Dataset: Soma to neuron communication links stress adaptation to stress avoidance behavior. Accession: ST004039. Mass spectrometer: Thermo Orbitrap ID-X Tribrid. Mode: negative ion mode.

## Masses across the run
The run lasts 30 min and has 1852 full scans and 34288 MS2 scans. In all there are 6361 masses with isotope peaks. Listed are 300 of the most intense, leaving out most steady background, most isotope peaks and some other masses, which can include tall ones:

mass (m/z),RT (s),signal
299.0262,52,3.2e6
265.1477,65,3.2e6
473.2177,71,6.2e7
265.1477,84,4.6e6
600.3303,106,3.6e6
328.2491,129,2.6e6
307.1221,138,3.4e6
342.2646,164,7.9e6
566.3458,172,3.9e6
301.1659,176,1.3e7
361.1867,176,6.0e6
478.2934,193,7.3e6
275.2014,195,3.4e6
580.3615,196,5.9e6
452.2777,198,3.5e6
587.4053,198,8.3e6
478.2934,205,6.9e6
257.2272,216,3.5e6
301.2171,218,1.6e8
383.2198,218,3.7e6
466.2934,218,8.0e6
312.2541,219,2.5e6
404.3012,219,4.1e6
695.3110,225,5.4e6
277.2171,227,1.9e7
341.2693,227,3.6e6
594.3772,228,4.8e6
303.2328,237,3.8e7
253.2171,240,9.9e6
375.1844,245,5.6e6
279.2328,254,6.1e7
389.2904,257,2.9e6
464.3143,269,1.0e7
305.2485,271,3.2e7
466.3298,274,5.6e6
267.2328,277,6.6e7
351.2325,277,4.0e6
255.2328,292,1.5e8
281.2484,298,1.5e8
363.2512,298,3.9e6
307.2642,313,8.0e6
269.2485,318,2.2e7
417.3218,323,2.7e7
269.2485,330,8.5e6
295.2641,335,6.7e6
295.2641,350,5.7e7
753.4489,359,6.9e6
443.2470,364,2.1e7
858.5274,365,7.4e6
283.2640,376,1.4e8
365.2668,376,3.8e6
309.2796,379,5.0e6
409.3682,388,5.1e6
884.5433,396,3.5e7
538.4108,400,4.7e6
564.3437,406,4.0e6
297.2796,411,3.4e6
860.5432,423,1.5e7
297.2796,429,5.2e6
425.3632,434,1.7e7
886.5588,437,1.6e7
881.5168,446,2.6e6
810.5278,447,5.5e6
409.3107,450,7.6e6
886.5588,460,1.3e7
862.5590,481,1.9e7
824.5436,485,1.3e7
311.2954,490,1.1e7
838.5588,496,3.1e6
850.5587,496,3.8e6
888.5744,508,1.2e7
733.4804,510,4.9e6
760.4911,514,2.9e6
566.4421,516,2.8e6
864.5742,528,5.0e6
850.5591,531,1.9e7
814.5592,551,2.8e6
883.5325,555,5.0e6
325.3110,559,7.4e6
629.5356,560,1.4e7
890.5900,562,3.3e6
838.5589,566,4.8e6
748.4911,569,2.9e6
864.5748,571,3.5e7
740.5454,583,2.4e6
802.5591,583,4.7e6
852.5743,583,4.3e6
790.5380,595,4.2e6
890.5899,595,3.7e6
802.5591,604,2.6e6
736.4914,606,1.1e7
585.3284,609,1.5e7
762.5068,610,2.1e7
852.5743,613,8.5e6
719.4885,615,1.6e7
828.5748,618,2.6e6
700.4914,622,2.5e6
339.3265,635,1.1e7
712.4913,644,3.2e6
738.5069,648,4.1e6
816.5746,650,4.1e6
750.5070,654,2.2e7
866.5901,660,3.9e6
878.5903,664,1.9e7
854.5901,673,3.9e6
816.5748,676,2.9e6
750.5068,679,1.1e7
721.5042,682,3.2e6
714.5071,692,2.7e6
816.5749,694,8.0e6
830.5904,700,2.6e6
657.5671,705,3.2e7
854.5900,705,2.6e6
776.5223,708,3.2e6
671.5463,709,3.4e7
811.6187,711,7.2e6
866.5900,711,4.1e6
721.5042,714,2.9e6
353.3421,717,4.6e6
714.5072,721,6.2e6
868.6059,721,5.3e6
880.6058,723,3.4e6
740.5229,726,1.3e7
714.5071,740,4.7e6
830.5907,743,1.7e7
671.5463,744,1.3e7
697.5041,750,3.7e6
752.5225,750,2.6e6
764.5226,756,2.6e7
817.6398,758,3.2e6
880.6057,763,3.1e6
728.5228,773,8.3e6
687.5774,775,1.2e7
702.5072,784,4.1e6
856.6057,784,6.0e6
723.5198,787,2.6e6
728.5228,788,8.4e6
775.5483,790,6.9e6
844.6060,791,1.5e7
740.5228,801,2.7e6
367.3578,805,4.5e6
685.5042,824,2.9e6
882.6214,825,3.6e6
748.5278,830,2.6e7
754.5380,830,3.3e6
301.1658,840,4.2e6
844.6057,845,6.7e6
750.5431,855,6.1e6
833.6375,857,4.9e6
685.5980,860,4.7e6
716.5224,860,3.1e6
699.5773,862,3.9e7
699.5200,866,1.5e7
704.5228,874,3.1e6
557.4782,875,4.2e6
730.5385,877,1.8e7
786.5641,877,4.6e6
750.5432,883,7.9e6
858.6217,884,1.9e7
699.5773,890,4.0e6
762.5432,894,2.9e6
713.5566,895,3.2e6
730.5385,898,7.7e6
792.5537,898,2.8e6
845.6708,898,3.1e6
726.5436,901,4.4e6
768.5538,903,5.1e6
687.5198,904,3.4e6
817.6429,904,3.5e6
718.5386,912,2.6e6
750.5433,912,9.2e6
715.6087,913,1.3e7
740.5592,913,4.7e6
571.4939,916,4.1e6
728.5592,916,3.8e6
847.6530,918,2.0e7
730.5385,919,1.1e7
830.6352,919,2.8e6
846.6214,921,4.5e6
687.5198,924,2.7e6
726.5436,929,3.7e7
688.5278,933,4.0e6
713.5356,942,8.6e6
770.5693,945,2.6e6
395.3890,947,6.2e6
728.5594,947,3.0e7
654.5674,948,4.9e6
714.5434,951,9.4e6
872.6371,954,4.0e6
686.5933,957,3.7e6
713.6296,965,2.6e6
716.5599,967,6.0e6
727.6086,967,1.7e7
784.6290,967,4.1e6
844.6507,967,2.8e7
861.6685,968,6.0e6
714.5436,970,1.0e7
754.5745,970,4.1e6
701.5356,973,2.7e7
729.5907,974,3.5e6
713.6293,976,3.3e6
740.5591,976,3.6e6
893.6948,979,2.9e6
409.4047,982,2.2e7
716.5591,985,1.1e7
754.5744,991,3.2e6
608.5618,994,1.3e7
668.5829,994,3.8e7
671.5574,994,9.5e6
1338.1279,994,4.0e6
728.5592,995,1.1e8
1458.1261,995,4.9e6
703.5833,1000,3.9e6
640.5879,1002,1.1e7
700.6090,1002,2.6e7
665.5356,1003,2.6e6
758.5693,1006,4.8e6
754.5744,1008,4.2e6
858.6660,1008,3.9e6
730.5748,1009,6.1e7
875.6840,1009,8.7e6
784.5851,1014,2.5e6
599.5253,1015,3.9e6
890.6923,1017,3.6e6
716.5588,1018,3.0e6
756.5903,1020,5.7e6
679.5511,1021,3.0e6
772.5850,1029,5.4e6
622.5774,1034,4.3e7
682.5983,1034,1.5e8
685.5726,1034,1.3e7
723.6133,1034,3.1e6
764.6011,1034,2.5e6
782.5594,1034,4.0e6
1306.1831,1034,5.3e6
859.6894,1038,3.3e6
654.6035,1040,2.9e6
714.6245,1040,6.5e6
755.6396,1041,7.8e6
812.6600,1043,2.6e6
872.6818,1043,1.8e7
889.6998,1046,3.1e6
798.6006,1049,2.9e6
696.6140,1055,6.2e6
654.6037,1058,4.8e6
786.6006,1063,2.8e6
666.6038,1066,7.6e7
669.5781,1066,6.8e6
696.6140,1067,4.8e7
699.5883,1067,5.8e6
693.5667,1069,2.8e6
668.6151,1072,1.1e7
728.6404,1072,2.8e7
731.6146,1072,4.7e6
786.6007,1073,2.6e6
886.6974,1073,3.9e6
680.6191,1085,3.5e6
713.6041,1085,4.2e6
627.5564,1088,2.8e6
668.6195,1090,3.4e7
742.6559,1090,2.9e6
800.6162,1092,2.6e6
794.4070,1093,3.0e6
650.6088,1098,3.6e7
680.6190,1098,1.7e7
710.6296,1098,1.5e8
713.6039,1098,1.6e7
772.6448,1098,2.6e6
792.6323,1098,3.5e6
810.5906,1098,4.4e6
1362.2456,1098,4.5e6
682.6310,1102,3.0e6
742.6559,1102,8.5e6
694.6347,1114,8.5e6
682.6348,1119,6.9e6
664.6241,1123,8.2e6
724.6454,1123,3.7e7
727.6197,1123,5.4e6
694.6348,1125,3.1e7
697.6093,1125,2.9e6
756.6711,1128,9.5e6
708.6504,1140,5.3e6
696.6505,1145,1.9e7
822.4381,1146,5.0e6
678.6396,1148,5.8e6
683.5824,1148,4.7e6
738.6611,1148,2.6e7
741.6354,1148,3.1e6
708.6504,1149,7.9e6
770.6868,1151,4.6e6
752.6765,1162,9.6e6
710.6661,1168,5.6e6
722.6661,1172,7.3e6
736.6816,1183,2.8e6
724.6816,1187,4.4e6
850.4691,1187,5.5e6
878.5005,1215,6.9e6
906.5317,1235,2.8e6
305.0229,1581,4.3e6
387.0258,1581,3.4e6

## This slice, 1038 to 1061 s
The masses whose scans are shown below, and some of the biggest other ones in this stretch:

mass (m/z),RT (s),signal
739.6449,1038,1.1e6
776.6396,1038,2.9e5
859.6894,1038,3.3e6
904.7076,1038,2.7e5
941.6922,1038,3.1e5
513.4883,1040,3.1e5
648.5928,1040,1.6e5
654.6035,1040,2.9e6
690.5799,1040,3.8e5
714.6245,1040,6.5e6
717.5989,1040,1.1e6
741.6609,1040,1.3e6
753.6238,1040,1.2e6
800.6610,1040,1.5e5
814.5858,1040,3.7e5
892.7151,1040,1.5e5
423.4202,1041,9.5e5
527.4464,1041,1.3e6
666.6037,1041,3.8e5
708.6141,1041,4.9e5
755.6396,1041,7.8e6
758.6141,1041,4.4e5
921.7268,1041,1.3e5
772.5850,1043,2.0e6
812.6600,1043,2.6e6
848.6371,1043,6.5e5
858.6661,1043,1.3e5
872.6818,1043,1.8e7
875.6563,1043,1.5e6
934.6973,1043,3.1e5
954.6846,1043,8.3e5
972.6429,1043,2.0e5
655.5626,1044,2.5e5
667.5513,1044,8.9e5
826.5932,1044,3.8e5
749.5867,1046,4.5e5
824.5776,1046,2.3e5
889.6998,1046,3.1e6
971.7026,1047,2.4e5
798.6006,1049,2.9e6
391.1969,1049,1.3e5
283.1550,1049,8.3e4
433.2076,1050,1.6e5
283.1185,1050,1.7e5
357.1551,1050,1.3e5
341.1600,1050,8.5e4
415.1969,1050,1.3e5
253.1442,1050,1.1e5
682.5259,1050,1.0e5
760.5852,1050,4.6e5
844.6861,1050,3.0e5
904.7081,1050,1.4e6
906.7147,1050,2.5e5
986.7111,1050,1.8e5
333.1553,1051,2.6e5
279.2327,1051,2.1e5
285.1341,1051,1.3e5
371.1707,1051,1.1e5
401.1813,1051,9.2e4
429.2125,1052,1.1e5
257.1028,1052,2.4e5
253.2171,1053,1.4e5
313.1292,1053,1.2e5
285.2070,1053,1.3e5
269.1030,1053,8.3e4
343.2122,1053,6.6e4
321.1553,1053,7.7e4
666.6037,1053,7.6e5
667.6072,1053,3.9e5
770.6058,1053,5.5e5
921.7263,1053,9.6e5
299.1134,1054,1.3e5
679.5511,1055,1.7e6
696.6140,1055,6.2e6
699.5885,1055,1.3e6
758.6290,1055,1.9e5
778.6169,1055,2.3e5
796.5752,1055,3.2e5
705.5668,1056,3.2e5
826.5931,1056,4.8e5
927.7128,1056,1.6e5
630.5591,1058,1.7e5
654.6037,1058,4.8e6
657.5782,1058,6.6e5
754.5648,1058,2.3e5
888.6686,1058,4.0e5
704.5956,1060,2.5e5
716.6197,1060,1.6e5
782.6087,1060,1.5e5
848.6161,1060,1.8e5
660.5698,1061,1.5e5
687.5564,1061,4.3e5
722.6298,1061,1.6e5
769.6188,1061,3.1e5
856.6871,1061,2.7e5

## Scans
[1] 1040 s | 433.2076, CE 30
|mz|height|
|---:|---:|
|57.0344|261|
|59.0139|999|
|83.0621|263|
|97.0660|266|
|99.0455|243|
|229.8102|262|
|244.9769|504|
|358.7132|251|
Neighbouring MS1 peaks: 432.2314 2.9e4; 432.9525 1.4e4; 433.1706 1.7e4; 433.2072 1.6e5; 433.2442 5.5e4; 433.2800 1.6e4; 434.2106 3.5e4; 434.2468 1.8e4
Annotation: Ion formula probably C20H33O10-. A better scan would help confirm this.
Peaks:
m/z 57.0344 C3H5O-
m/z 59.0139 C2H3O2-
m/z 97.0660 C6H9O-
m/z 99.0455 C5H7O2-

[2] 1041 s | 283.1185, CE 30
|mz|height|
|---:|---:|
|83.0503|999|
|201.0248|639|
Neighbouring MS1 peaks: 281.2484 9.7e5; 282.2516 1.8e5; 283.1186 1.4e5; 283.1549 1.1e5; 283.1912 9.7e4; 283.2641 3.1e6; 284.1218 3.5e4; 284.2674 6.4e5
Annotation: The ion is C14H19O6-. A better scan would help confirm this. The spectrum may be mixed.
Peaks:
m/z 83.0503 C5H7O-

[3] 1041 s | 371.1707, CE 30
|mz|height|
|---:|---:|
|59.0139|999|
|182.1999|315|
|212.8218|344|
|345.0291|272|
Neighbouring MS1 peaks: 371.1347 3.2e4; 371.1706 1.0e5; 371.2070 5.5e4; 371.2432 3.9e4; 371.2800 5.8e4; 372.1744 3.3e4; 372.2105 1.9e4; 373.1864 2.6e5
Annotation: Ion formula probably C18H27O8-. The spectrum may be mixed.
Peaks:
m/z 59.0139 C2H3O2-

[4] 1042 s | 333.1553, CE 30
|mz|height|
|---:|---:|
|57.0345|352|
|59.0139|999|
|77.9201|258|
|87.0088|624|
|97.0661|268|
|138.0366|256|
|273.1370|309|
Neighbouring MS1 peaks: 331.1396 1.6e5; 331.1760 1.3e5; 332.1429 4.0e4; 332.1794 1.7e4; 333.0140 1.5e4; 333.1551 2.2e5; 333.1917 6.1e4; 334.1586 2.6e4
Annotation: Ion formula probably C15H25O8-.
Peaks:
m/z 57.0345 C3H5O-
m/z 59.0139 C2H3O2-
m/z 87.0088 C3H3O3-
m/z 97.0661 C6H9O-

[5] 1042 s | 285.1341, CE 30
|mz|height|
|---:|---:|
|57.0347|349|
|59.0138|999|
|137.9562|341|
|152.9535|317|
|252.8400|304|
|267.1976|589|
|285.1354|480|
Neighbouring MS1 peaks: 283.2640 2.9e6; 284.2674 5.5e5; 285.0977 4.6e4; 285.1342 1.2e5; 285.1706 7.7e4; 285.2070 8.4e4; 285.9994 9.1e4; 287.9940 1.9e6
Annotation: Ion formula probably C14H21O6-. A better scan would help confirm this. The spectrum may be mixed.

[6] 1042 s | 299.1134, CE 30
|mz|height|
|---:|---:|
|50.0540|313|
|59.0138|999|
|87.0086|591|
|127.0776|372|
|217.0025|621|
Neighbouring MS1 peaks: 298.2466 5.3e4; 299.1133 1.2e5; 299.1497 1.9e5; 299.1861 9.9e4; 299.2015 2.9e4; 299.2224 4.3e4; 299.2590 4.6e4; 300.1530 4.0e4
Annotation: Ion formula probably C14H19O7-. The spectrum may be mixed.
Peaks:
m/z 59.0138 C2H3O2-
m/z 87.0086 C3H3O3-

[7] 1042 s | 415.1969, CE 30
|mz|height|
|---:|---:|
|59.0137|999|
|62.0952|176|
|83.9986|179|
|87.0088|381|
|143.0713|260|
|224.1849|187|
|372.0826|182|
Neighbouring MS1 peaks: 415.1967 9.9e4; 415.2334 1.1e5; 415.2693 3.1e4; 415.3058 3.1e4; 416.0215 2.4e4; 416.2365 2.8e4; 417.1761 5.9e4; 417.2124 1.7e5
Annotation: Ion formula probably C20H31O9-. The spectrum may be mixed.
Peaks:
m/z 59.0137 C2H3O2-
m/z 87.0088 C3H3O3-
m/z 143.0713 C7H11O3-

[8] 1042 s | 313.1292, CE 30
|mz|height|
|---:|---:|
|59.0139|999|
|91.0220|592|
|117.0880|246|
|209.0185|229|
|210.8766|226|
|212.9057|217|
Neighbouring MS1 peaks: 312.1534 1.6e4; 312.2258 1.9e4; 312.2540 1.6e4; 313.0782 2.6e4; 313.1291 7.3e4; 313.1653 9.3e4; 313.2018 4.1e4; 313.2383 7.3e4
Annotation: Ion formula probably C15H21O7-. This ion alone may not settle the call. The spectrum may be mixed.

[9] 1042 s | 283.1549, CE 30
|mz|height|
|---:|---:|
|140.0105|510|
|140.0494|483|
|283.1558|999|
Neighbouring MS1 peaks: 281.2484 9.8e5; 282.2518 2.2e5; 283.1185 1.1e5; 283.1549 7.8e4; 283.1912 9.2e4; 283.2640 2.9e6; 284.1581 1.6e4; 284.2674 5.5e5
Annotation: The ion is C15H23O5-. A better scan would help confirm this. The spectrum may be mixed.
Peaks:
m/z 140.0105 C6H4O4-•
m/z 283.1558 precursor

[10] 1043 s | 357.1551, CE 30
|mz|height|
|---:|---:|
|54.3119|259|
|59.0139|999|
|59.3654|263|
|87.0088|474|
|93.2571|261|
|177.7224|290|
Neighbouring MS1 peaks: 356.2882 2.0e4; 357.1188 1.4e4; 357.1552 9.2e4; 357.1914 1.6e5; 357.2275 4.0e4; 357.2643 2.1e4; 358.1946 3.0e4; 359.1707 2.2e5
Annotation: The ion is C17H25O8-. The spectrum may be mixed.
Peaks:
m/z 59.0139 C2H3O2-
m/z 87.0088 C3H3O3-

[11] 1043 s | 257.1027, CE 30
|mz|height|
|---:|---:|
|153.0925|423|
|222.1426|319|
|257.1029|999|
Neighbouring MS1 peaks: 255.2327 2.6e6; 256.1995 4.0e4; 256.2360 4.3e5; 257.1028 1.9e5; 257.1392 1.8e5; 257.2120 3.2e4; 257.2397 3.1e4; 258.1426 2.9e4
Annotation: The ion is C12H17O6-. A better scan would help confirm this. The spectrum may be mixed.
Peaks:
m/z 153.0925 C9H13O2-
m/z 257.1029 precursor

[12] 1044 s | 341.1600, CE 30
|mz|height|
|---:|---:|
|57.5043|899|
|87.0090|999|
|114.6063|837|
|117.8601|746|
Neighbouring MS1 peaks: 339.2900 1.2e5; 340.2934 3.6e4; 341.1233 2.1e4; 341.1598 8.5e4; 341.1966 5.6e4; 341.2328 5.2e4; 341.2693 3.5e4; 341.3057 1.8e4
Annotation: Ion formula probably C17H25O7-. A better scan would help confirm this. Much of the strong signal is not assigned to this ion. The spectrum may be mixed.

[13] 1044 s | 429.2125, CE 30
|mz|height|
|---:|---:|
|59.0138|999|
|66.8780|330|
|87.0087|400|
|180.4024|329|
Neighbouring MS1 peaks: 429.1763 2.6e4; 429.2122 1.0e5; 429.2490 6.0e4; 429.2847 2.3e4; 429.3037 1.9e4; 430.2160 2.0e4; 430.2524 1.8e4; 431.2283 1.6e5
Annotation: Ion formula probably C21H33O9-. The spectrum may be mixed.
Peaks:
m/z 59.0138 C2H3O2-
m/z 87.0087 C3H3O3-

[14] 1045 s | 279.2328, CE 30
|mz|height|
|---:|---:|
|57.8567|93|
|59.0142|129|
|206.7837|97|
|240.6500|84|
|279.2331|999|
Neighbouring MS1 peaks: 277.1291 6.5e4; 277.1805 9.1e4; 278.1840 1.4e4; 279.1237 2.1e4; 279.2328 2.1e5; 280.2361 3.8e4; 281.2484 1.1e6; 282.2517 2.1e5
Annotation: Ion formula probably C18H31O2-. This ion alone may not settle the call.

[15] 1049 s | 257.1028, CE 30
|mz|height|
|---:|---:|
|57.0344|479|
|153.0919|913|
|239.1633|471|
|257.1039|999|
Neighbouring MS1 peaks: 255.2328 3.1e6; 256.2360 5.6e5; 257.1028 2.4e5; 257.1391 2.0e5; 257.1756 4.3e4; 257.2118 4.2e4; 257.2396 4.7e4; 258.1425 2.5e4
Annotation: Ion formula probably C12H17O6-. The spectrum may be mixed.
Chance of each structure for C12H18O6 [M-H]-:
COC(=O)C(C(=O)O)C1CCOC2(CCOC2)C1, p=9%
2,7-diacetyloctanedioic acid, CC(=O)C(CCCCC(C(C)=O)C(=O)O)C(=O)O, p=4%
2,6-diacetyl-3-methylheptanedioic acid, CC(=O)C(CCC(C)C(C(C)=O)C(=O)O)C(=O)O, p=4%
other, p=83%
Peaks:
m/z 57.0344 C3H5O-
m/z 153.0919 C9H13O2-
m/z 257.1039 precursor

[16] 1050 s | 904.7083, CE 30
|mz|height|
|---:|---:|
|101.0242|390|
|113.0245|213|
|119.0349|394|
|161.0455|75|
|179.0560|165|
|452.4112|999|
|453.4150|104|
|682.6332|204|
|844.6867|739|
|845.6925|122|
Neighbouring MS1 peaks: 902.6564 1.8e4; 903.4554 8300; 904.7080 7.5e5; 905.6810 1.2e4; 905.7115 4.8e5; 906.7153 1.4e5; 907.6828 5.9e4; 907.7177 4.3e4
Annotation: Likely formula C48H95NO10 ([M+CH3COO]-, ion C50H98NO12-).
Peaks:
m/z 101.0242 C4H5O3-
m/z 113.0245 C5H5O3-
m/z 119.0349 C4H7O4-
m/z 161.0455 C6H9O5-
m/z 179.0560 C6H11O6-
m/z 452.4112 C28H54NO3-
m/z 844.6867 C48H94NO10- (C2H4O2 lost)

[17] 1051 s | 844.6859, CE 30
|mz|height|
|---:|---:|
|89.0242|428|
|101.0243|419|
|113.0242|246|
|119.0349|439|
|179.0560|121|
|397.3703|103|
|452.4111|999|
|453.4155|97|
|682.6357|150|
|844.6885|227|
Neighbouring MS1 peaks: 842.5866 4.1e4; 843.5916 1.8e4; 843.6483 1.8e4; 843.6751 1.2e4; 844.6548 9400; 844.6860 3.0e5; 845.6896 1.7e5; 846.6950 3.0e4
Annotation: Appears at about the same time as scan 16, and the two masses fit one molecule, C48H95NO10, as [M+CH3COO]- there and [M-H]- here. The ion is then C48H94NO10-.
Peaks:
m/z 89.0242 C3H5O3-
m/z 101.0243 C4H5O3-
m/z 113.0242 C5H5O3-
m/z 119.0349 C4H7O4-
m/z 179.0560 C6H11O6-
m/z 397.3703 C28H47N-•
m/z 452.4111 C28H54NO3-
m/z 682.6357 C42H84NO5-
m/z 844.6885 precursor

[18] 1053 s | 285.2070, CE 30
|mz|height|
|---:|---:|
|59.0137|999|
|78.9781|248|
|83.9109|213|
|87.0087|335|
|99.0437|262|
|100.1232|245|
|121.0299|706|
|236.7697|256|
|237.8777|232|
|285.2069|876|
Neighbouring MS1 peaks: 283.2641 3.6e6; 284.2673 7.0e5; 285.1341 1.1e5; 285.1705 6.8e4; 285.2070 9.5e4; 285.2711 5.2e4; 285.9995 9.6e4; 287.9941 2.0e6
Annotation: Ion formula probably C16H29O4-. The spectrum may be mixed.
Peaks:
m/z 59.0137 C2H3O2-
m/z 87.0087 C3H3O3-
m/z 121.0299 C7H5O2-
m/z 285.2069 precursor

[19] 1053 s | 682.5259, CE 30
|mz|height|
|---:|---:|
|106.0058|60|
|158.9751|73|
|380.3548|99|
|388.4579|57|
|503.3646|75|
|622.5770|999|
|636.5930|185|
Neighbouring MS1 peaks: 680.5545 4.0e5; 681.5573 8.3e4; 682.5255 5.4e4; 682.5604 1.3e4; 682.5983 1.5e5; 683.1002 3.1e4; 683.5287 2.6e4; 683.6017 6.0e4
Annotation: Reads as inorganic or metal-containing ion. The spectrum may be mixed.

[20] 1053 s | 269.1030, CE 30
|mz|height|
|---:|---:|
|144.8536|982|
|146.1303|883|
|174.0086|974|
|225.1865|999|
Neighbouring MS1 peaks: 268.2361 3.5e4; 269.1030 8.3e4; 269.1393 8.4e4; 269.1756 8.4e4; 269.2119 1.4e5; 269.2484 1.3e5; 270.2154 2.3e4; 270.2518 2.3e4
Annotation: Ion formula probably C13H17O6-. A better scan would help confirm this. The spectrum may be mixed.

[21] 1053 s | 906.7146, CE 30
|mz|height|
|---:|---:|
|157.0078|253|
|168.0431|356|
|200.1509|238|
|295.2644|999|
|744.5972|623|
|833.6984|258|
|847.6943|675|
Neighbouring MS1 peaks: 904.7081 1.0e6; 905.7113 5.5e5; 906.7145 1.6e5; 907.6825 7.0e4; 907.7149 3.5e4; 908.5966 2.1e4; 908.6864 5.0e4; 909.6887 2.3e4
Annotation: Tentatively the lipid HexCer 42:0;O4 (C48H95NO10, [M+CH3COO]-). What was isolated is the M+2 isotope of that ion.

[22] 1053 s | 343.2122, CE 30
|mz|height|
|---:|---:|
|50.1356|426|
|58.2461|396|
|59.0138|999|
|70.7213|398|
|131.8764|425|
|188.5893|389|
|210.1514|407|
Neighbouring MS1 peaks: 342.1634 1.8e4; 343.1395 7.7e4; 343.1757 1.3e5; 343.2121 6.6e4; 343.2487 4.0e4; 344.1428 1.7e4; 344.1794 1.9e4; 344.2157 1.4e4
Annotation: The ion is C18H31O6-. Much of the strong signal is not assigned to this ion. The spectrum may be mixed.

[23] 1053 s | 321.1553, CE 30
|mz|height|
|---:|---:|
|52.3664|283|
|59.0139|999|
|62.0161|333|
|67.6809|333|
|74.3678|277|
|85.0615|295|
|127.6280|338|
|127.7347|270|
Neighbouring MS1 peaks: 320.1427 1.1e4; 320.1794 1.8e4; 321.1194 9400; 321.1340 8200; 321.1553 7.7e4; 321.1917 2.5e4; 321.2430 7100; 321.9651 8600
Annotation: Ion formula probably C14H25O8-. A better scan would help confirm this. Much of the strong signal is not assigned to this ion.

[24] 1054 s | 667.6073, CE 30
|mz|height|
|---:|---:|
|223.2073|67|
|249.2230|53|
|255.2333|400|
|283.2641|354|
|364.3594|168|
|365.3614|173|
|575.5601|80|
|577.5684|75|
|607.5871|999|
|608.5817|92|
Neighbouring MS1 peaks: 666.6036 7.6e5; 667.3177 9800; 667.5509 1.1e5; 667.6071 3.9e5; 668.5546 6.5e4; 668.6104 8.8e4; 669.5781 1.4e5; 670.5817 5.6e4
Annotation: The ion is C41H80NO5-. What was isolated is the M+1 isotope of that ion.

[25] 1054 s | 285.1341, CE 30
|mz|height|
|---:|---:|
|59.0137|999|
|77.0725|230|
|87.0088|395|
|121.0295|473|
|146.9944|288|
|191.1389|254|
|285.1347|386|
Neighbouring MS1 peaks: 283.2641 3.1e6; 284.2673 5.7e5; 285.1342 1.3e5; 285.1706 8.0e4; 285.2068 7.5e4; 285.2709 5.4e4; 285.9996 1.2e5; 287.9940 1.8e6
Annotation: The ion is C14H21O6-.
Peaks:
m/z 59.0137 C2H3O2-
m/z 87.0088 C3H3O3-
m/z 121.0295 C7H5O2-
m/z 146.9944 C4H3O6-
m/z 285.1347 precursor

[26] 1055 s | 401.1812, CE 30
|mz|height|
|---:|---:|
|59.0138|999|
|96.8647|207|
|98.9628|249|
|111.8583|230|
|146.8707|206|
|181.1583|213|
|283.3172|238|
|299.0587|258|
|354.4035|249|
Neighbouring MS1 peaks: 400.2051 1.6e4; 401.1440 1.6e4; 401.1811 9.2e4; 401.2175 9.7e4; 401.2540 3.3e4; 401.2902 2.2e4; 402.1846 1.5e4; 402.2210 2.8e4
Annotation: The ion is C19H29O9-. A better scan would help confirm this. Much of the strong signal is not assigned to this ion. The spectrum may be mixed.

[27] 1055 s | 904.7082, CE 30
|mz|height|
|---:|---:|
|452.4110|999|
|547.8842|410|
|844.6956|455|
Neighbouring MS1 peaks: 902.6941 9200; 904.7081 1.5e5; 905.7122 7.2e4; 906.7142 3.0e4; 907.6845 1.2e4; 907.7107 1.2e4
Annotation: Probably HexCer 42:0;O4, C48H95NO10, as [M+CH3COO]-.
Peaks:
m/z 452.4110 C28H54NO3-

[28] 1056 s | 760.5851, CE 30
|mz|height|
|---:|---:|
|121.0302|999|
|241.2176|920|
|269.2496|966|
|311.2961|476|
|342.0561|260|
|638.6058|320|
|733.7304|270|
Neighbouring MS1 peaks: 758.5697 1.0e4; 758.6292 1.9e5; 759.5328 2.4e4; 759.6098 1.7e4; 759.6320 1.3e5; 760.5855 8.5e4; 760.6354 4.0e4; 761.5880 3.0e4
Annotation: Likely formula C42H84NO8P ([M-H]-, ion C42H83NO8P-). Likely class: Glycerophospholipids.
Chance of each structure for C42H84NO8P [M-H]-:
CCCCCCCCCCCCCCCCCCCC(=O)OC(COC(=O)CCCCCCCCCCCCCC)COP(=O)(O)OCCN(C)C, p=16%
CCCCCCCCCCCCCCCCCCCC(=O)OCC(COP(=O)(O)OCCN(C)C)OC(=O)CCCCCCCCCCCCCC, p=15%
other, p=69%
Peaks:
m/z 121.0302 C7H5O2-
m/z 241.2176 C15H29O2-
m/z 311.2961 C20H39O2-

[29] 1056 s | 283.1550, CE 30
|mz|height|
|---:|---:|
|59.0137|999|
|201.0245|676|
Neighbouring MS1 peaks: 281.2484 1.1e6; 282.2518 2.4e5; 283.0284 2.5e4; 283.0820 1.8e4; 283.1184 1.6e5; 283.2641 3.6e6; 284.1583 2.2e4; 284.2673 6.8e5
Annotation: Ion formula probably C15H23O5-. A better scan would help confirm this. The spectrum may be mixed.
Peaks:
m/z 59.0137 C2H3O2-

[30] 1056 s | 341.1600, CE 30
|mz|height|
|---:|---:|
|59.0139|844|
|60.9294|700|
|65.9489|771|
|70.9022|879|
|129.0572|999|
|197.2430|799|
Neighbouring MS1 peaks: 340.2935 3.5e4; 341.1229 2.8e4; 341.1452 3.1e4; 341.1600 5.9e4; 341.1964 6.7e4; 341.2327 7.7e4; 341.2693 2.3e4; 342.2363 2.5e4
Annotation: The ion is C17H25O7-. A better scan would help confirm this. Much of the strong signal is not assigned to this ion. The spectrum may be mixed.

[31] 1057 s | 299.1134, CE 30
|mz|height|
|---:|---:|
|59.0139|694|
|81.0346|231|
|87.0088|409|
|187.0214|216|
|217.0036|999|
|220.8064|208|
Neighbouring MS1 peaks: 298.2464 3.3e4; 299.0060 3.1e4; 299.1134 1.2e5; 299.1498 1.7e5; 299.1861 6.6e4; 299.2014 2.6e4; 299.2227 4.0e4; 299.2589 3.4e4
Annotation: Ion formula probably C14H19O7-. A better scan would help confirm this. The spectrum may be mixed.

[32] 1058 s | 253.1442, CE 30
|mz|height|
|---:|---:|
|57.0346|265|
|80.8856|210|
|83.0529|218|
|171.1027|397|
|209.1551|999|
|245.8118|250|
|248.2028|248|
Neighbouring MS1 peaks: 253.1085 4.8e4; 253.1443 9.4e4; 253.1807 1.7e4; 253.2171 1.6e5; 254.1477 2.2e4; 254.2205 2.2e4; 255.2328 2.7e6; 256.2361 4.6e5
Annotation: [M-H]- of C14H22O4; a weak lead is C=C1C(=O)OC(CCCCCCCC)C1C(=O)O or something close to it. The spectrum may be mixed.
Chance of each structure for C14H22O4 [M-H]-:
C=C1C(=O)OC(CCCCCCCC)C1C(=O)O, p=20%
other, p=80%
Peaks:
m/z 57.0346 C3H5O-
m/z 171.1027 C9H15O3- (C5H6O lost)
m/z 209.1551 C13H21O2- (CO2 lost)

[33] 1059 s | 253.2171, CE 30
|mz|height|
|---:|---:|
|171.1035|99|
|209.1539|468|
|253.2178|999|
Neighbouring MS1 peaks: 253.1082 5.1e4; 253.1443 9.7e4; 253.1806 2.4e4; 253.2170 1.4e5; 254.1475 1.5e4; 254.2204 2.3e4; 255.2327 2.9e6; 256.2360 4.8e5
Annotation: Probably FA 16:1, C16H30O2, as [M-H]-. The spectrum may be mixed.
Peaks:
m/z 209.1539 C13H21O2- (C3H8 lost)
m/z 253.2178 precursor

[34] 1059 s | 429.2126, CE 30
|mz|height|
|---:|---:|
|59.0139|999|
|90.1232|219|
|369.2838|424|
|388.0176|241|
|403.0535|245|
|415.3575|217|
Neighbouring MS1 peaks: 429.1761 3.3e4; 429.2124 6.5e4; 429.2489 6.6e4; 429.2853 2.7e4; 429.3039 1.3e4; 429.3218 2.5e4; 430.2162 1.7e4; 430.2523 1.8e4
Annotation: Ion formula probably C21H33O9-. A better scan would help confirm this. Much of the strong signal is not assigned to this ion. The spectrum may be mixed.

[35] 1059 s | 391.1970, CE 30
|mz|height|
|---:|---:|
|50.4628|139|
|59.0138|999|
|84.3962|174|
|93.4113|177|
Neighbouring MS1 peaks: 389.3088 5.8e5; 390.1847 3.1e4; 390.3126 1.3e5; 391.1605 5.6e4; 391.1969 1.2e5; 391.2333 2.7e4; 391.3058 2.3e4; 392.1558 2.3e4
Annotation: The ion is C18H31O9-. A better scan would help confirm this. The spectrum may be mixed.
Peaks:
m/z 59.0138 C2H3O2-

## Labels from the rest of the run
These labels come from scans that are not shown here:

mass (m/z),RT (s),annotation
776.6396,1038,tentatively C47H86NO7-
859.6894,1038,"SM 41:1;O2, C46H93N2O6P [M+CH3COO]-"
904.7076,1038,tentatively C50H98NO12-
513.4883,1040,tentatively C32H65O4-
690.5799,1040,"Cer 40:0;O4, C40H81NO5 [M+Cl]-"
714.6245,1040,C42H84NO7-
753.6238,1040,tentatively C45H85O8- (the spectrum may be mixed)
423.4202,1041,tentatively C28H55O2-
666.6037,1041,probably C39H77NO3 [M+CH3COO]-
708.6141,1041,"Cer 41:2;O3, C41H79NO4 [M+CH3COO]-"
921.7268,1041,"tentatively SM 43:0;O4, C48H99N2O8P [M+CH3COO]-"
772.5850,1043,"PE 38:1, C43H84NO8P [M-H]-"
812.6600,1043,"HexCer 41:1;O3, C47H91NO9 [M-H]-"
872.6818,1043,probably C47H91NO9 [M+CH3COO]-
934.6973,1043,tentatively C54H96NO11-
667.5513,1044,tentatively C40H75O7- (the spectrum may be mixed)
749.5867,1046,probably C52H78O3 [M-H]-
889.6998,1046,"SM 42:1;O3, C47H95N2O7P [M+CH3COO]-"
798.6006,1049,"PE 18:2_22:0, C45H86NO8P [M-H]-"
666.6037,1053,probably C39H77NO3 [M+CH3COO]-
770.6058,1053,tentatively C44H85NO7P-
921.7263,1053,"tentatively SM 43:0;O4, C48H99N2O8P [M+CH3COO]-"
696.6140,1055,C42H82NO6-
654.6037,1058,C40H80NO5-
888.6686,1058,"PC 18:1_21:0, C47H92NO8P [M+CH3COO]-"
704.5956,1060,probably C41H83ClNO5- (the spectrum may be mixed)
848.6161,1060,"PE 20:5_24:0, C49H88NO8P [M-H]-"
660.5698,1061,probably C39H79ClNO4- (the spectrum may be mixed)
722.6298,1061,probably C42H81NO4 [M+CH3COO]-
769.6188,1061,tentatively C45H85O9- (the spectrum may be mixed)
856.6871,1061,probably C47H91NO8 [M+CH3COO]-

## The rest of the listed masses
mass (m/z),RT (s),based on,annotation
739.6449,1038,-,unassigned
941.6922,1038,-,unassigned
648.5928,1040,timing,probably [M-H]- of the molecule that gives 708.6141 (Cer 41:2;O3)
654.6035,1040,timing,probably [M-H]- of the molecule that gives 690.5799 (Cer 40:0;O4)
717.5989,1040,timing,probably [M+NO3]- of the molecule that gives 690.5799 (Cer 40:0;O4)
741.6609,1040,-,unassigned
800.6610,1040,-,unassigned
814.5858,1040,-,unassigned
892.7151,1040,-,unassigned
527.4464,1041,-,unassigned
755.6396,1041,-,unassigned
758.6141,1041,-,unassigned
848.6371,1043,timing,probably [M+Cl]- of the molecule that gives 812.6600 (HexCer 41:1;O3)
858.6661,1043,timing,probably [M+HCOO]- of the molecule that gives 812.6600 (HexCer 41:1;O3)
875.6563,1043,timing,probably [M+NO3]- of the molecule that gives 812.6600 (HexCer 41:1;O3)
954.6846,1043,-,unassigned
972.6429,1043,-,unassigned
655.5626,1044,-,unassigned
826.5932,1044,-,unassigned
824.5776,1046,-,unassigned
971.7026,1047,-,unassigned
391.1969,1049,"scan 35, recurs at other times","probably C18H31O9- (the spectrum may be mixed) (perhaps background, or a peak's tail)"
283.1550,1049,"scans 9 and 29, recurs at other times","probably C15H23O5- (the spectrum may be mixed) (perhaps background, or a peak's tail)"
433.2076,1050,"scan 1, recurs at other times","tentatively C20H33O10- (perhaps background, or a peak's tail)"
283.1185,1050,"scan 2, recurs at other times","probably C14H19O6- (the spectrum may be mixed) (perhaps background, or a peak's tail)"
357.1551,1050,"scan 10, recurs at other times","C17H25O8- (the spectrum may be mixed) (perhaps background, or a peak's tail)"
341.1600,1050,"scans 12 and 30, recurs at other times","tentatively C17H25O7- (the spectrum may be mixed) (perhaps background, or a peak's tail)"
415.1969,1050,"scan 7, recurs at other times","tentatively C20H31O9- (the spectrum may be mixed) (perhaps background, or a peak's tail)"
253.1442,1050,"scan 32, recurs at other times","tentatively C=C1C(=O)OC(CCCCCCCC)C1C(=O)O or an isomer, C14H22O4 [M-H]- (the spectrum may be mixed) (perhaps background, or a peak's tail)"
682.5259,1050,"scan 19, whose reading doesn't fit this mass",unassigned
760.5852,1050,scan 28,probably C42H84NO8P [M-H]-
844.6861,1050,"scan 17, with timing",probably [M-H]- of the molecule that gives 904.7081 (likely HexCer 42:0;O4)
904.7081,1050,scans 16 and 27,"likely HexCer 42:0;O4, C48H95NO10 [M+CH3COO]-"
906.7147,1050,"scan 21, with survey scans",probably an isotope peak of 904.7081
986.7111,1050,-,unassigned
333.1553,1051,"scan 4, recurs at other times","tentatively C15H25O8- (perhaps background, or a peak's tail)"
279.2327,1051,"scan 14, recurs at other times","tentatively C18H31O2- (perhaps background, or a peak's tail)"
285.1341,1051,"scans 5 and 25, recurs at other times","tentatively C14H21O6- (the spectrum may be mixed) (perhaps background, or a peak's tail)"
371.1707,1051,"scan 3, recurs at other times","tentatively C18H27O8- (the spectrum may be mixed) (perhaps background, or a peak's tail)"
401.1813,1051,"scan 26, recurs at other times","probably C19H29O9- (the spectrum may be mixed) (perhaps background, or a peak's tail)"
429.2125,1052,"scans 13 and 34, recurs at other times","tentatively C21H33O9- (the spectrum may be mixed) (perhaps background, or a peak's tail)"
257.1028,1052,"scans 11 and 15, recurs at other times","probably C12H17O6- (the spectrum may be mixed) (perhaps background, or a peak's tail)"
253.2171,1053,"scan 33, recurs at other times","likely FA 16:1, C16H30O2 [M-H]- (the spectrum may be mixed) (perhaps background, or a peak's tail)"
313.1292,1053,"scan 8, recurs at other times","tentatively C15H21O7- (the spectrum may be mixed) (perhaps background, or a peak's tail)"
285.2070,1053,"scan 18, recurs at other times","tentatively C16H29O4- (the spectrum may be mixed) (perhaps background, or a peak's tail)"
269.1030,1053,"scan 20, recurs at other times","tentatively C13H17O6- (the spectrum may be mixed) (perhaps background, or a peak's tail)"
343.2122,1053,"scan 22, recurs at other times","probably C18H31O6- (the spectrum may be mixed) (perhaps background, or a peak's tail)"
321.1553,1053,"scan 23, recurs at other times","tentatively C14H25O8- (the spectrum may be mixed) (perhaps background, or a peak's tail)"
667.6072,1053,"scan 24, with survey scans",probably an isotope peak of 666.6037
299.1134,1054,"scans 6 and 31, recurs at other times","tentatively C14H19O7- (the spectrum may be mixed) (perhaps background, or a peak's tail)"
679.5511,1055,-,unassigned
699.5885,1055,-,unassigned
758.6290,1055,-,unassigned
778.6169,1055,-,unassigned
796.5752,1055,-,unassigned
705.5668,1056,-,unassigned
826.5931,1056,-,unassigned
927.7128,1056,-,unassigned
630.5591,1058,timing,probably [M+Cl]- of the molecule that gives 654.6037 (C38H77NO3)
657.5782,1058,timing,probably [M+NO3]- of the molecule that gives 654.6037 (C38H77NO3)
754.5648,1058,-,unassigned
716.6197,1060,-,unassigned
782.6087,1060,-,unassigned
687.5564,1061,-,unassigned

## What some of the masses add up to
- At 1040 s, 3 masses probably come from one molecule, Cer 40:0;O4 (C40H81NO5): 690.5799 [M+Cl]-, 654.6035 [M-H]- and 717.5989 [M+NO3]-.
- At 1041 s, 2 masses probably come from one molecule, Cer 41:2;O3 (C41H79NO4): 708.6141 [M+CH3COO]- and 648.5928 [M-H]-.
- At 1043 s, 4 masses probably come from one molecule, HexCer 41:1;O3 (C47H91NO9): 812.6600 [M-H]-, 858.6661 [M+HCOO]-, 848.6371 [M+Cl]- and 875.6563 [M+NO3]-.
- At 1050 s, 2 masses probably come from one molecule, likely HexCer 42:0;O4 (C48H95NO10): 904.7081 [M+CH3COO]- and 844.6861 [M-H]-.
- At 1058 s, 3 masses probably come from one molecule, C38H77NO3: 654.6037 [M+CH3COO]-, 630.5591 [M+Cl]- and 657.5782 [M+NO3]-.